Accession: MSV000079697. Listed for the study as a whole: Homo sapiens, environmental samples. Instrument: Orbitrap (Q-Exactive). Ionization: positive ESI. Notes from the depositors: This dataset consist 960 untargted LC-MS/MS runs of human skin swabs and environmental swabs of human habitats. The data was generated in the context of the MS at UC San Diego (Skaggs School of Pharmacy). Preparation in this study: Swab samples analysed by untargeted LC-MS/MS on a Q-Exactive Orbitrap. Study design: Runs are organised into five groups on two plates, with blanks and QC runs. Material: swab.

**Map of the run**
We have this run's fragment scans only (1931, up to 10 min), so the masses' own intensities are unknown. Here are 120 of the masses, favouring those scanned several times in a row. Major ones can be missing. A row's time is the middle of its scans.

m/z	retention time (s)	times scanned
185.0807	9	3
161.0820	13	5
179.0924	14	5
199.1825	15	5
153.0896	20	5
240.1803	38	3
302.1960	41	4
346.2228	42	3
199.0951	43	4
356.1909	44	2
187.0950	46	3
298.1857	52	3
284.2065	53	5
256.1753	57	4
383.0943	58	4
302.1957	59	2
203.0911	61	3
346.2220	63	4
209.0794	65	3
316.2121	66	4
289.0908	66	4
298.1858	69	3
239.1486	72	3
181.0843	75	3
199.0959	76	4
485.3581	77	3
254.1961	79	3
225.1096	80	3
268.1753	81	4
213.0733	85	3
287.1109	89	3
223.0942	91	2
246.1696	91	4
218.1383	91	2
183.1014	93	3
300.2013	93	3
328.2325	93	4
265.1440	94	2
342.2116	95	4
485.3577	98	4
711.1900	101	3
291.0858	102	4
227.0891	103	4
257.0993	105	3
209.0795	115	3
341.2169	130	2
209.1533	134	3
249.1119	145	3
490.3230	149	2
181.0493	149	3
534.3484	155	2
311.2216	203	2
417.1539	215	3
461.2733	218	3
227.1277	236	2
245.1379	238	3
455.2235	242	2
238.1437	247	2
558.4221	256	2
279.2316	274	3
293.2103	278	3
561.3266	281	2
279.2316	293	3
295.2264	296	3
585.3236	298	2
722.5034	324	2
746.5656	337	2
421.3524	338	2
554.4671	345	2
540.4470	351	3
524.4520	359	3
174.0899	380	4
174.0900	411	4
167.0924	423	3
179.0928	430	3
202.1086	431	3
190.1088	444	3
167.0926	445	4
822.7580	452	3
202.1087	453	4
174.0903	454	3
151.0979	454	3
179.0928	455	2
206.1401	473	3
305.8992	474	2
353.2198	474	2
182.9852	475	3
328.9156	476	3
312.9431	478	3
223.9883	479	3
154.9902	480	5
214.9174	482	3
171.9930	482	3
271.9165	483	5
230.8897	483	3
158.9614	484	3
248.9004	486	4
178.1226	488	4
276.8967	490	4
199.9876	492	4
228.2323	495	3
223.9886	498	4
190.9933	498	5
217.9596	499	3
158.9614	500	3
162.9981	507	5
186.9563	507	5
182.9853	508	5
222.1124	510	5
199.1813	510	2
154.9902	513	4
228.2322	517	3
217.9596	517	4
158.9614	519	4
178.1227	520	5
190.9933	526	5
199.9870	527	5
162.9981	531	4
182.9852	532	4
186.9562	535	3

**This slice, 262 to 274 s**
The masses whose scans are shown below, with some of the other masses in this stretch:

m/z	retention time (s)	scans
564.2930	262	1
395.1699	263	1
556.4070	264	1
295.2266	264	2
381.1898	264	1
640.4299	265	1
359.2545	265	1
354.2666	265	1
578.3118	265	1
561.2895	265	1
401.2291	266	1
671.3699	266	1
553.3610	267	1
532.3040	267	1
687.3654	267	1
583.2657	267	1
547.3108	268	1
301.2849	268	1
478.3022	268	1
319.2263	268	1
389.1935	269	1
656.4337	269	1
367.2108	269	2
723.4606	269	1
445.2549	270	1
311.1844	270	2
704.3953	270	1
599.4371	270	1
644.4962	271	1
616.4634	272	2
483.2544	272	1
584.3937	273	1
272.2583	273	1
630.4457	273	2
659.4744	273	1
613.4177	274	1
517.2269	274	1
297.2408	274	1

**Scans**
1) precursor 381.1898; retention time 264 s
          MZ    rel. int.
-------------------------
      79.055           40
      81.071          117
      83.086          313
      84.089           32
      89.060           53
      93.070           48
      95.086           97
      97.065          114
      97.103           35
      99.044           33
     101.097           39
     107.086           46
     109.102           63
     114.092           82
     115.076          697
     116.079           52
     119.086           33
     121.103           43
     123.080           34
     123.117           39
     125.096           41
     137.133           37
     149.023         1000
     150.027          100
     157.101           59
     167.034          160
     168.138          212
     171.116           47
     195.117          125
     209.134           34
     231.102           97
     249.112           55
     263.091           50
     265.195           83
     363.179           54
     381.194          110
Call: Ion formula probably C20H29O7+. Estimated probability 0.65.
Peak formulas, by exact mass:
- 79.055 C6H7+
- 81.071 C6H9+
- 83.086 C6H11+
- 89.060 C4H9O2+
- 93.070 C7H9+
- 95.086 C7H11+
- 97.065 C6H9O+
- 107.086 C8H11+
- 109.102 C8H13+
- 115.076 C6H11O2+
- 125.096 C8H13O+
- 149.023 C8H5O3+
- 157.101 C12H13+
- 167.034 C8H7O4+
- 171.116 C13H15+
- 195.117 C15H15+
- 231.102 C14H15O3+
- 249.112 C14H17O4+
- 263.091 C14H15O5+
- 381.194 C20H29O7+ (precursor)

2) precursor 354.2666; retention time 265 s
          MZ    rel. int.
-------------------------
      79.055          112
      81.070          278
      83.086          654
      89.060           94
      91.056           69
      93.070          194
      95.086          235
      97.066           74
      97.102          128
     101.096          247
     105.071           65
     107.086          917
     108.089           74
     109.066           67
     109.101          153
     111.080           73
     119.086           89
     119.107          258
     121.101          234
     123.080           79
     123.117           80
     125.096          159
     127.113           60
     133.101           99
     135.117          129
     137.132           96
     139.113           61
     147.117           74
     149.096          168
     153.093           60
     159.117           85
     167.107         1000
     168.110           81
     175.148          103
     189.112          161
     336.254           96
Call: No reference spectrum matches. No formula scored well. Low-mass fragments fit 147.117 C11H15+, 137.132 C10H17+, 135.117 C10H15+, 125.096 C8H13O+, 123.117 C9H15+, 123.080 C8H11O+, 121.101 C9H13+, 119.107 C6H15O2+, 119.086 C9H11+, 111.080 C7H11O+, 109.101 C8H13+, 107.086 C8H11+, 101.096 C6H13O+, 97.102 C7H13+, 95.086 C7H11+, 93.070 C7H9+, 89.060 C4H9O2+, 83.086 C6H11+, 81.070 C6H9+, 79.055 C6H7+.

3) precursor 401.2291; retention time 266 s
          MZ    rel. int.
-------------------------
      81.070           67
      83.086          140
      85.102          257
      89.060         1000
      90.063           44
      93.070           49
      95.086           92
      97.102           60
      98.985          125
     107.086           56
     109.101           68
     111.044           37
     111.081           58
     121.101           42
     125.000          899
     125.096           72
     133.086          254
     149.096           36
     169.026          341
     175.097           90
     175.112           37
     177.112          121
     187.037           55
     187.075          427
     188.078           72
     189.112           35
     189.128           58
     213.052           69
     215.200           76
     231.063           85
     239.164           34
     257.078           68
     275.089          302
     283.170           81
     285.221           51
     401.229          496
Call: [M+H]+ of C17H37O8P; a weak lead is CCCCCCCCCOCCOCCOCCOCCOP(=O)(O)O or something close to it. Estimated probability 0.52. Class: Organic phosphoric acids and derivatives.
Peak formulas, by exact mass:
- 81.070 C6H9+
- 83.086 C6H11+
- 85.102 C6H13+
- 89.060 C4H9O2+
- 93.070 C7H9+
- 95.086 C7H11+
- 97.102 C7H13+
- 98.985 H4O4P+
- 107.086 C8H11+
- 109.101 C8H13+
- 111.081 C7H11O+
- 121.101 C9H13+
- 125.000 C2H6O4P+
- 125.096 C8H13O+
- 169.026 C4H10O5P+
- 175.097 C8H15O4+
- 177.112 C8H17O4+
- 187.037 C4H12O6P+
- 187.075 C12H11O2+
- 189.128 C13H17O+
- 213.052 C6H14O6P+
- 215.200 C13H27O2+
- 231.063 C6H16O7P+
- 257.078 C8H18O7P+
- 275.089 C8H20O8P+
- 401.229 C17H38O8P+ (precursor)
Ranked candidates for C17H37O8P [M+H]+:
- CCCCCCCCCOCCOCCOCCOCCOP(=O)(O)O: 0.42
- none of these: 0.58

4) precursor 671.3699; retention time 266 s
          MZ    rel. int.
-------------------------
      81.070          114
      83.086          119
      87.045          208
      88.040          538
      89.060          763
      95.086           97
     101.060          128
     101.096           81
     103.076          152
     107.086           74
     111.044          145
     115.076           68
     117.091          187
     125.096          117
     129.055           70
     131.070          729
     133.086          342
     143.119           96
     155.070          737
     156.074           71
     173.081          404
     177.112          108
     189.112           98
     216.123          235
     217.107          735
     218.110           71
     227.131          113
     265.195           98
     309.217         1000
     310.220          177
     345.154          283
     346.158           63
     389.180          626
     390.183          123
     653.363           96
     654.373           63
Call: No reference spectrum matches. No formula scored well. Low-mass fragments fit 131.070 C6H11O3+, 129.055 C6H9O3+, 125.096 C8H13O+, 117.091 C6H13O2+, 115.076 C6H11O2+, 111.044 C6H7O2+, 107.086 C8H11+, 103.076 C5H11O2+, 101.096 C6H13O+, 101.060 C5H9O2+, 95.086 C7H11+, 89.060 C4H9O2+, 88.040 C3H6NO2+, 87.045 C4H7O2+, 83.086 C6H11+, 81.070 C6H9+. Commonly read as 89.060 (polyethylene glycol unit), though other structures fit.

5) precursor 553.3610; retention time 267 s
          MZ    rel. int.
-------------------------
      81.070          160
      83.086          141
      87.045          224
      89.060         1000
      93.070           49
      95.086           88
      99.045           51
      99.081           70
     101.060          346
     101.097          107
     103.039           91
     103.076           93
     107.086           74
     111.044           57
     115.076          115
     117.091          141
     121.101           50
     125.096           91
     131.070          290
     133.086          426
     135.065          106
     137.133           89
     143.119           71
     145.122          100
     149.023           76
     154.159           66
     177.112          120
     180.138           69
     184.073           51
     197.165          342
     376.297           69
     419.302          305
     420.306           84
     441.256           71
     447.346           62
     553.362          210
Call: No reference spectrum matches. Ranked ion formulas (unconfirmed): C26H54N2O8P+, score 0.47. Low-mass fragments fit 154.159 C10H20N+, 145.122 C8H17O2+, 137.133 C10H17+, 131.070 C6H11O3+, 125.096 C8H13O+, 117.091 C6H13O2+, 115.076 C6H11O2+, 111.044 C6H7O2+, 107.086 C8H11+, 103.076 C5H11O2+, 103.039 C4H7O3+, 101.097 C6H13O+, 101.060 C5H9O2+, 99.081 C6H11O+, 99.045 C5H7O2+, 95.086 C7H11+, 89.060 C4H9O2+, 87.045 C4H7O2+, 83.086 C6H11+, 81.070 C6H9+. Commonly read as 89.060 (polyethylene glycol unit), though other structures fit.

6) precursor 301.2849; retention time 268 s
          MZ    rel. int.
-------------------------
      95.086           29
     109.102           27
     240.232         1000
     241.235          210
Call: [M+H]+ of C17H36N2O2; probably lauramidopropyl dimethylamine oxide, CCCCCCCCCCCC(=O)NCCC[N+](C)(C)[O-] or a near isomer. Estimated probability 0.76.
Peak formulas, by exact mass:
- 240.232 C15H30NO+ (C2H7NO lost)

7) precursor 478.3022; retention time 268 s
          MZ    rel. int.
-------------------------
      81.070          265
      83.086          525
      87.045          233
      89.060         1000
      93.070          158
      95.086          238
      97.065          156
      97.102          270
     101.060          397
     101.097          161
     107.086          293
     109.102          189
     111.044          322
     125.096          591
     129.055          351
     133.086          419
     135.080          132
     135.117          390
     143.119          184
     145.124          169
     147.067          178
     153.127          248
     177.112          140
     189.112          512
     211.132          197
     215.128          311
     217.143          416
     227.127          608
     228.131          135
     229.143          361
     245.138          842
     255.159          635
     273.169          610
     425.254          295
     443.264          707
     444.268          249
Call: Ion formula probably C23H44NO9+.
Peak formulas, by exact mass:
- 81.070 C6H9+
- 83.086 C6H11+
- 87.045 C4H7O2+
- 89.060 C4H9O2+
- 93.070 C7H9+
- 95.086 C7H11+
- 97.065 C6H9O+
- 97.102 C7H13+
- 101.060 C5H9O2+
- 101.097 C6H13O+
- 107.086 C8H11+
- 109.102 C8H13+
- 111.044 C6H7O2+
- 125.096 C8H13O+
- 129.055 C6H9O3+
- 135.080 C9H11O+
- 135.117 C10H15+
- 153.127 C10H17O+
- 177.112 C8H17O4+
- 189.112 C9H17O4+
- 211.132 C12H19O3+
- 215.128 C11H19O4+
- 217.143 C11H21O4+
- 227.127 C12H19O4+
- 229.143 C12H21O4+
- 245.138 C12H21O5+
- 255.159 C14H23O4+
- 273.169 C14H25O5+
- 425.254 C23H37O7+ (2 H2O + NH3 lost)
- 443.264 C23H39O8+ (H2O + NH3 lost)

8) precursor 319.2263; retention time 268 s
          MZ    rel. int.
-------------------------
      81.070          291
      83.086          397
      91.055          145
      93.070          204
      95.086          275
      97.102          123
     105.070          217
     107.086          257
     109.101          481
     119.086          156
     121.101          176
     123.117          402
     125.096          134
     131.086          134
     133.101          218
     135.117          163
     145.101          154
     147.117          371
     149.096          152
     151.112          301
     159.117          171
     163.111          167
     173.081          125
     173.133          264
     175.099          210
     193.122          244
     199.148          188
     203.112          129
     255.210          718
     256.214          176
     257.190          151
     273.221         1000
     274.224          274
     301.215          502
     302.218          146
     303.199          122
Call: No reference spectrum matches. No formula scored well. Precursor loses CH2O2 to 273.221, CH2O2 + H2O to 255.210. Low-mass fragments fit 173.133 C13H17+, 159.117 C12H15+, 151.112 C10H15O+, 149.096 C10H13O+, 147.117 C11H15+, 145.101 C11H13+, 135.117 C10H15+, 131.086 C10H11+, 125.096 C8H13O+, 123.117 C9H15+, 121.101 C9H13+, 119.086 C9H11+, 109.101 C8H13+, 107.086 C8H11+, 105.070 C8H9+, 97.102 C7H13+, 95.086 C7H11+, 93.070 C7H9+, 91.055 C7H7+, 83.086 C6H11+, 81.070 C6H9+.

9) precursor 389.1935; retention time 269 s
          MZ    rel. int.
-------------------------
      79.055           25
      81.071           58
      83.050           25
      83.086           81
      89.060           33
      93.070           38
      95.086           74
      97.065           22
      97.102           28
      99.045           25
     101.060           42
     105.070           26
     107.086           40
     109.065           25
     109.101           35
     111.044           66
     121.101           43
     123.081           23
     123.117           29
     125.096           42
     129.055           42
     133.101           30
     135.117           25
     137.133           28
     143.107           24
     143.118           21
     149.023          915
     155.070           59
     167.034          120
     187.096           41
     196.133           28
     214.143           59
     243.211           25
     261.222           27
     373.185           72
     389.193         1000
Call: Ion formula probably C20H30NaO6+. Another ion of the same compound would help confirm this. Estimated probability 0.74.
Peak formulas, by exact mass:
- 81.071 C6H9+
- 83.086 C6H11+
- 93.070 C7H9+
- 95.086 C7H11+
- 101.060 C5H9O2+
- 107.086 C8H11+
- 111.044 C6H7O2+
- 121.101 C9H13+
- 125.096 C8H13O+
- 129.055 C6H9O3+
- 149.023 C8H5O3+
- 155.070 C8H11O3+
- 167.034 C8H7O4+
- 187.096 C9H15O4+
- 389.193 C20H30NaO6+ (precursor)

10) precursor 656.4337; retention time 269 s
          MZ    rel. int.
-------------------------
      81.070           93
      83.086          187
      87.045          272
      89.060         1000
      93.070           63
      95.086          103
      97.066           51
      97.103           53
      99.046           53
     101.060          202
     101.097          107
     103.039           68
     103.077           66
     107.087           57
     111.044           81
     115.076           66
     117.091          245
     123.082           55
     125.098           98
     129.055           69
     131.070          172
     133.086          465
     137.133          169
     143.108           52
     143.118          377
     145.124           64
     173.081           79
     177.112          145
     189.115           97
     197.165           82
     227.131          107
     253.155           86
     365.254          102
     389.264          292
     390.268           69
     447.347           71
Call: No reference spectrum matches. No formula scored well. Low-mass fragments fit 137.133 C10H17+, 131.070 C6H11O3+, 129.055 C6H9O3+, 117.091 C6H13O2+, 115.076 C6H11O2+, 111.044 C6H7O2+, 103.039 C4H7O3+, 101.097 C6H13O+, 101.060 C5H9O2+, 95.086 C7H11+, 93.070 C7H9+, 89.060 C4H9O2+, 87.045 C4H7O2+, 83.086 C6H11+, 81.070 C6H9+. Commonly read as 89.060 (polyethylene glycol unit), though other structures fit.

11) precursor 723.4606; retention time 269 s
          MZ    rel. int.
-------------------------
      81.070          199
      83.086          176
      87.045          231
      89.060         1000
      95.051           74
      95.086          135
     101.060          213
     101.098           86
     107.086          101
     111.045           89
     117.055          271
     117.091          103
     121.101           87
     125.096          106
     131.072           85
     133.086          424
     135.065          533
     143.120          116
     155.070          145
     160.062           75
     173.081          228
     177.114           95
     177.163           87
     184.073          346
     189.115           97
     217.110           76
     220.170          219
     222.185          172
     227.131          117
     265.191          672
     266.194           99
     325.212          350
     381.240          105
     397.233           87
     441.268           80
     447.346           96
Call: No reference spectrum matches. No formula scored well. Low-mass fragments fit 160.062 C7H6N5+, 125.096 C8H13O+, 121.101 C9H13+, 117.091 C6H13O2+, 117.055 C5H9O3+, 111.045 C6H7O2+, 107.086 C8H11+, 101.060 C5H9O2+, 95.086 C7H11+, 89.060 C4H9O2+, 87.045 C4H7O2+, 83.086 C6H11+, 81.070 C6H9+. Commonly read as 89.060 (polyethylene glycol unit), though other structures fit.

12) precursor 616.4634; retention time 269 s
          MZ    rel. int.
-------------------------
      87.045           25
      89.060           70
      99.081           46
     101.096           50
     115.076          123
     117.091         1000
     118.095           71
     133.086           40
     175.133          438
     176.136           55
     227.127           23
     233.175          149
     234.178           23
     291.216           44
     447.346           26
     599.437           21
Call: PPG (10), CC(O)COC(C)COC(C)COC(C)COC(C)COC(C)COC(C)COC(C)COC(C)COC(C)CO or a close isomer (C30H62O11, [M+NH4]+). Estimated probability 0.94.
Peak formulas, by exact mass:
- 89.060 C4H9O2+
- 99.081 C6H11O+
- 101.096 C6H13O+
- 115.076 C6H11O2+
- 117.091 C6H13O2+
- 175.133 C9H19O3+
- 233.175 C12H25O4+
- 291.216 C15H31O5+
Ranked candidates for C30H62O11 [M+NH4]+:
- PPG (10), CC(O)COC(C)COC(C)COC(C)COC(C)COC(C)COC(C)COC(C)COC(C)COC(C)CO: 0.47
- CC(O)COC(C)COC(C)COC(C)COC(C)COCC(C)OCC(C)OCC(C)OCC(C)OCC(C)O: 0.10
- none of these: 0.43

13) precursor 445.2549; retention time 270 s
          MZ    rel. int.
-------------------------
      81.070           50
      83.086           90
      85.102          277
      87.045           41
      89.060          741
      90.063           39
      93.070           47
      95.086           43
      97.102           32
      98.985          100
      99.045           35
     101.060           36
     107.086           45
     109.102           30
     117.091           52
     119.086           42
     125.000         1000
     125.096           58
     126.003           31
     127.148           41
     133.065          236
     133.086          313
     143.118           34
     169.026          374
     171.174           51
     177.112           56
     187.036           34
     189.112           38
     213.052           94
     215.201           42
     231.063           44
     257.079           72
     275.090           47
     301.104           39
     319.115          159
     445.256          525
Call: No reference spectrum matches. Ranked ion formulas (unconfirmed): C24H38NaO6+, score 0.11. Low-mass fragments fit 171.174 C11H23O+, 125.096 C8H13O+, 117.091 C6H13O2+, 89.060 C4H9O2+, 85.102 C6H13+, 83.086 C6H11+. Commonly read as 89.060 (polyethylene glycol unit), though other structures fit.

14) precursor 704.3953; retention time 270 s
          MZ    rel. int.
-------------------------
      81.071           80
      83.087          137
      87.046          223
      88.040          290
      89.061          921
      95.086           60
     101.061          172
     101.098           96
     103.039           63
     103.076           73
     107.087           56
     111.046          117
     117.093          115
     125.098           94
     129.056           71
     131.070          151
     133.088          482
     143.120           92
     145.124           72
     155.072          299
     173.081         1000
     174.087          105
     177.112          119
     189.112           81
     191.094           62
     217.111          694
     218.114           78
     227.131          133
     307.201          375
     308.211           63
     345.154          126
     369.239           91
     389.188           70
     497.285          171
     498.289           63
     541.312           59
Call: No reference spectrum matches. No formula scored well. Low-mass fragments fit 131.070 C6H11O3+, 103.076 C5H11O2+, 103.039 C4H7O3+, 95.086 C7H11+, 88.040 C3H6NO2+.

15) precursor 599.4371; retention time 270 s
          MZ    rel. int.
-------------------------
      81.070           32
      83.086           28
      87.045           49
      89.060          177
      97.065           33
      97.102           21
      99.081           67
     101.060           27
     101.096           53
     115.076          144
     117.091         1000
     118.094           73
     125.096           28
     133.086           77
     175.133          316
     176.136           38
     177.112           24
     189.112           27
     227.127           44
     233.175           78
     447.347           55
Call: Elutes with scan 12, and together they fit one molecule, C30H62O11, as [M+NH4]+ there and [M+H]+ here. [M+H]+ of C30H62O11; a weak lead is PPG (10), CC(O)COC(C)COC(C)COC(C)COC(C)COC(C)COC(C)COC(C)COC(C)COC(C)CO or something close to it. Estimated probability 0.58.
Peak formulas, by exact mass:
- 87.045 C4H7O2+
- 89.060 C4H9O2+
- 99.081 C6H11O+
- 101.096 C6H13O+
- 115.076 C6H11O2+
- 117.091 C6H13O2+
- 175.133 C9H19O3+
- 227.127 C12H19O4+
- 233.175 C12H25O4+
Ranked candidates for C30H62O11 [M+H]+:
- PPG (10), CC(O)COC(C)COC(C)COC(C)COC(C)COC(C)COC(C)COC(C)COC(C)COC(C)CO: 0.29
- none of these: 0.71

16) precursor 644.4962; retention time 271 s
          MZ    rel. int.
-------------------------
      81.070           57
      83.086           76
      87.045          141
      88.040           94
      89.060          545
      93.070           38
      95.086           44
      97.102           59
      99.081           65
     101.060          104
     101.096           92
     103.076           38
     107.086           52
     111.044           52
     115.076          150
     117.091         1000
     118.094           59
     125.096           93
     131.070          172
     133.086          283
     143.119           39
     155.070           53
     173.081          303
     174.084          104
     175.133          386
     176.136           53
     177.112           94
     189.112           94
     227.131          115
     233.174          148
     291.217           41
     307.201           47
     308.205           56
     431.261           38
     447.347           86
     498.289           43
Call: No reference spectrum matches. No formula scored well. Low-mass fragments fit 155.070 C8H11O3+, 131.070 C6H11O3+, 125.096 C8H13O+, 117.091 C6H13O2+, 115.076 C6H11O2+, 111.044 C6H7O2+, 107.086 C8H11+, 101.096 C6H13O+, 101.060 C5H9O2+, 99.081 C6H11O+, 97.102 C7H13+, 89.060 C4H9O2+, 88.040 C3H6NO2+, 87.045 C4H7O2+, 83.086 C6H11+, 81.070 C6H9+. Commonly read as 89.060 (polyethylene glycol unit), though other structures fit.

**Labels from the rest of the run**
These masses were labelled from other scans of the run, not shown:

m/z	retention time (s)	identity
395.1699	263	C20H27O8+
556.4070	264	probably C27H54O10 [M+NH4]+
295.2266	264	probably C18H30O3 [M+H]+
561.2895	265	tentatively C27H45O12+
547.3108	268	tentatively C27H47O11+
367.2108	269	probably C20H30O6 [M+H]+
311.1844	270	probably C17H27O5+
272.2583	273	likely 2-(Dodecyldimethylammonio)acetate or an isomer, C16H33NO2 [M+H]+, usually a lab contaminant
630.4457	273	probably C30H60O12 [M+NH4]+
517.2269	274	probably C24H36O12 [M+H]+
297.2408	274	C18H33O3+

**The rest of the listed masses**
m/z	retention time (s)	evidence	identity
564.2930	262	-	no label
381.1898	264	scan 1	tentatively C20H29O7+
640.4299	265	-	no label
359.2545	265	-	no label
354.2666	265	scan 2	no label
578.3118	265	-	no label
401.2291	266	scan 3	tentatively CCCCCCCCCOCCOCCOCCOCCOP(=O)(O)O or an isomer, C17H37O8P [M+H]+, usually a lab contaminant
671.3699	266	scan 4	no label
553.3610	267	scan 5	no label
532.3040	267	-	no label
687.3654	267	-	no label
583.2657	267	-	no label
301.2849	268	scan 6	likely lauramidopropyl dimethylamine oxide or an isomer, C17H36N2O2 [M+H]+, usually a lab contaminant
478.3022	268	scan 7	tentatively C23H44NO9+
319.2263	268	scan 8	no label
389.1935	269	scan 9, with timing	probably [M+Na]+ of the molecule that gives 367.2108 (C20H30O6)
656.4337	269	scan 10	no label
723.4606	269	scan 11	no label
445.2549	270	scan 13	no label
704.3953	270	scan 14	no label
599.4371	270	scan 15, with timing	probably [M+H]+ of the molecule that gives 616.4634 (PPG (10) or an isomer), usually a lab contaminant
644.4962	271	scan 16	no label
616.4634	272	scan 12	PPG (10) or an isomer, C30H62O11 [M+NH4]+, usually a lab contaminant
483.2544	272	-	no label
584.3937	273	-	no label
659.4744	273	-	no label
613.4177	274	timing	probably [M+H]+ of the molecule that gives 630.4457 (C30H60O12)

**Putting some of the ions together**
- At 269 s, 2 masses probably come from one molecule, C20H30O6: 367.2108 [M+H]+ and 389.1935 [M+Na]+.
- At 272 s, 2 masses probably come from one molecule, PPG (10) or an isomer (C30H62O11), usually a lab contaminant: 616.4634 [M+NH4]+ and 599.4371 [M+H]+.
- At 273 s, 2 masses probably come from one molecule, C30H60O12: 630.4457 [M+NH4]+ and 613.4177 [M+H]+.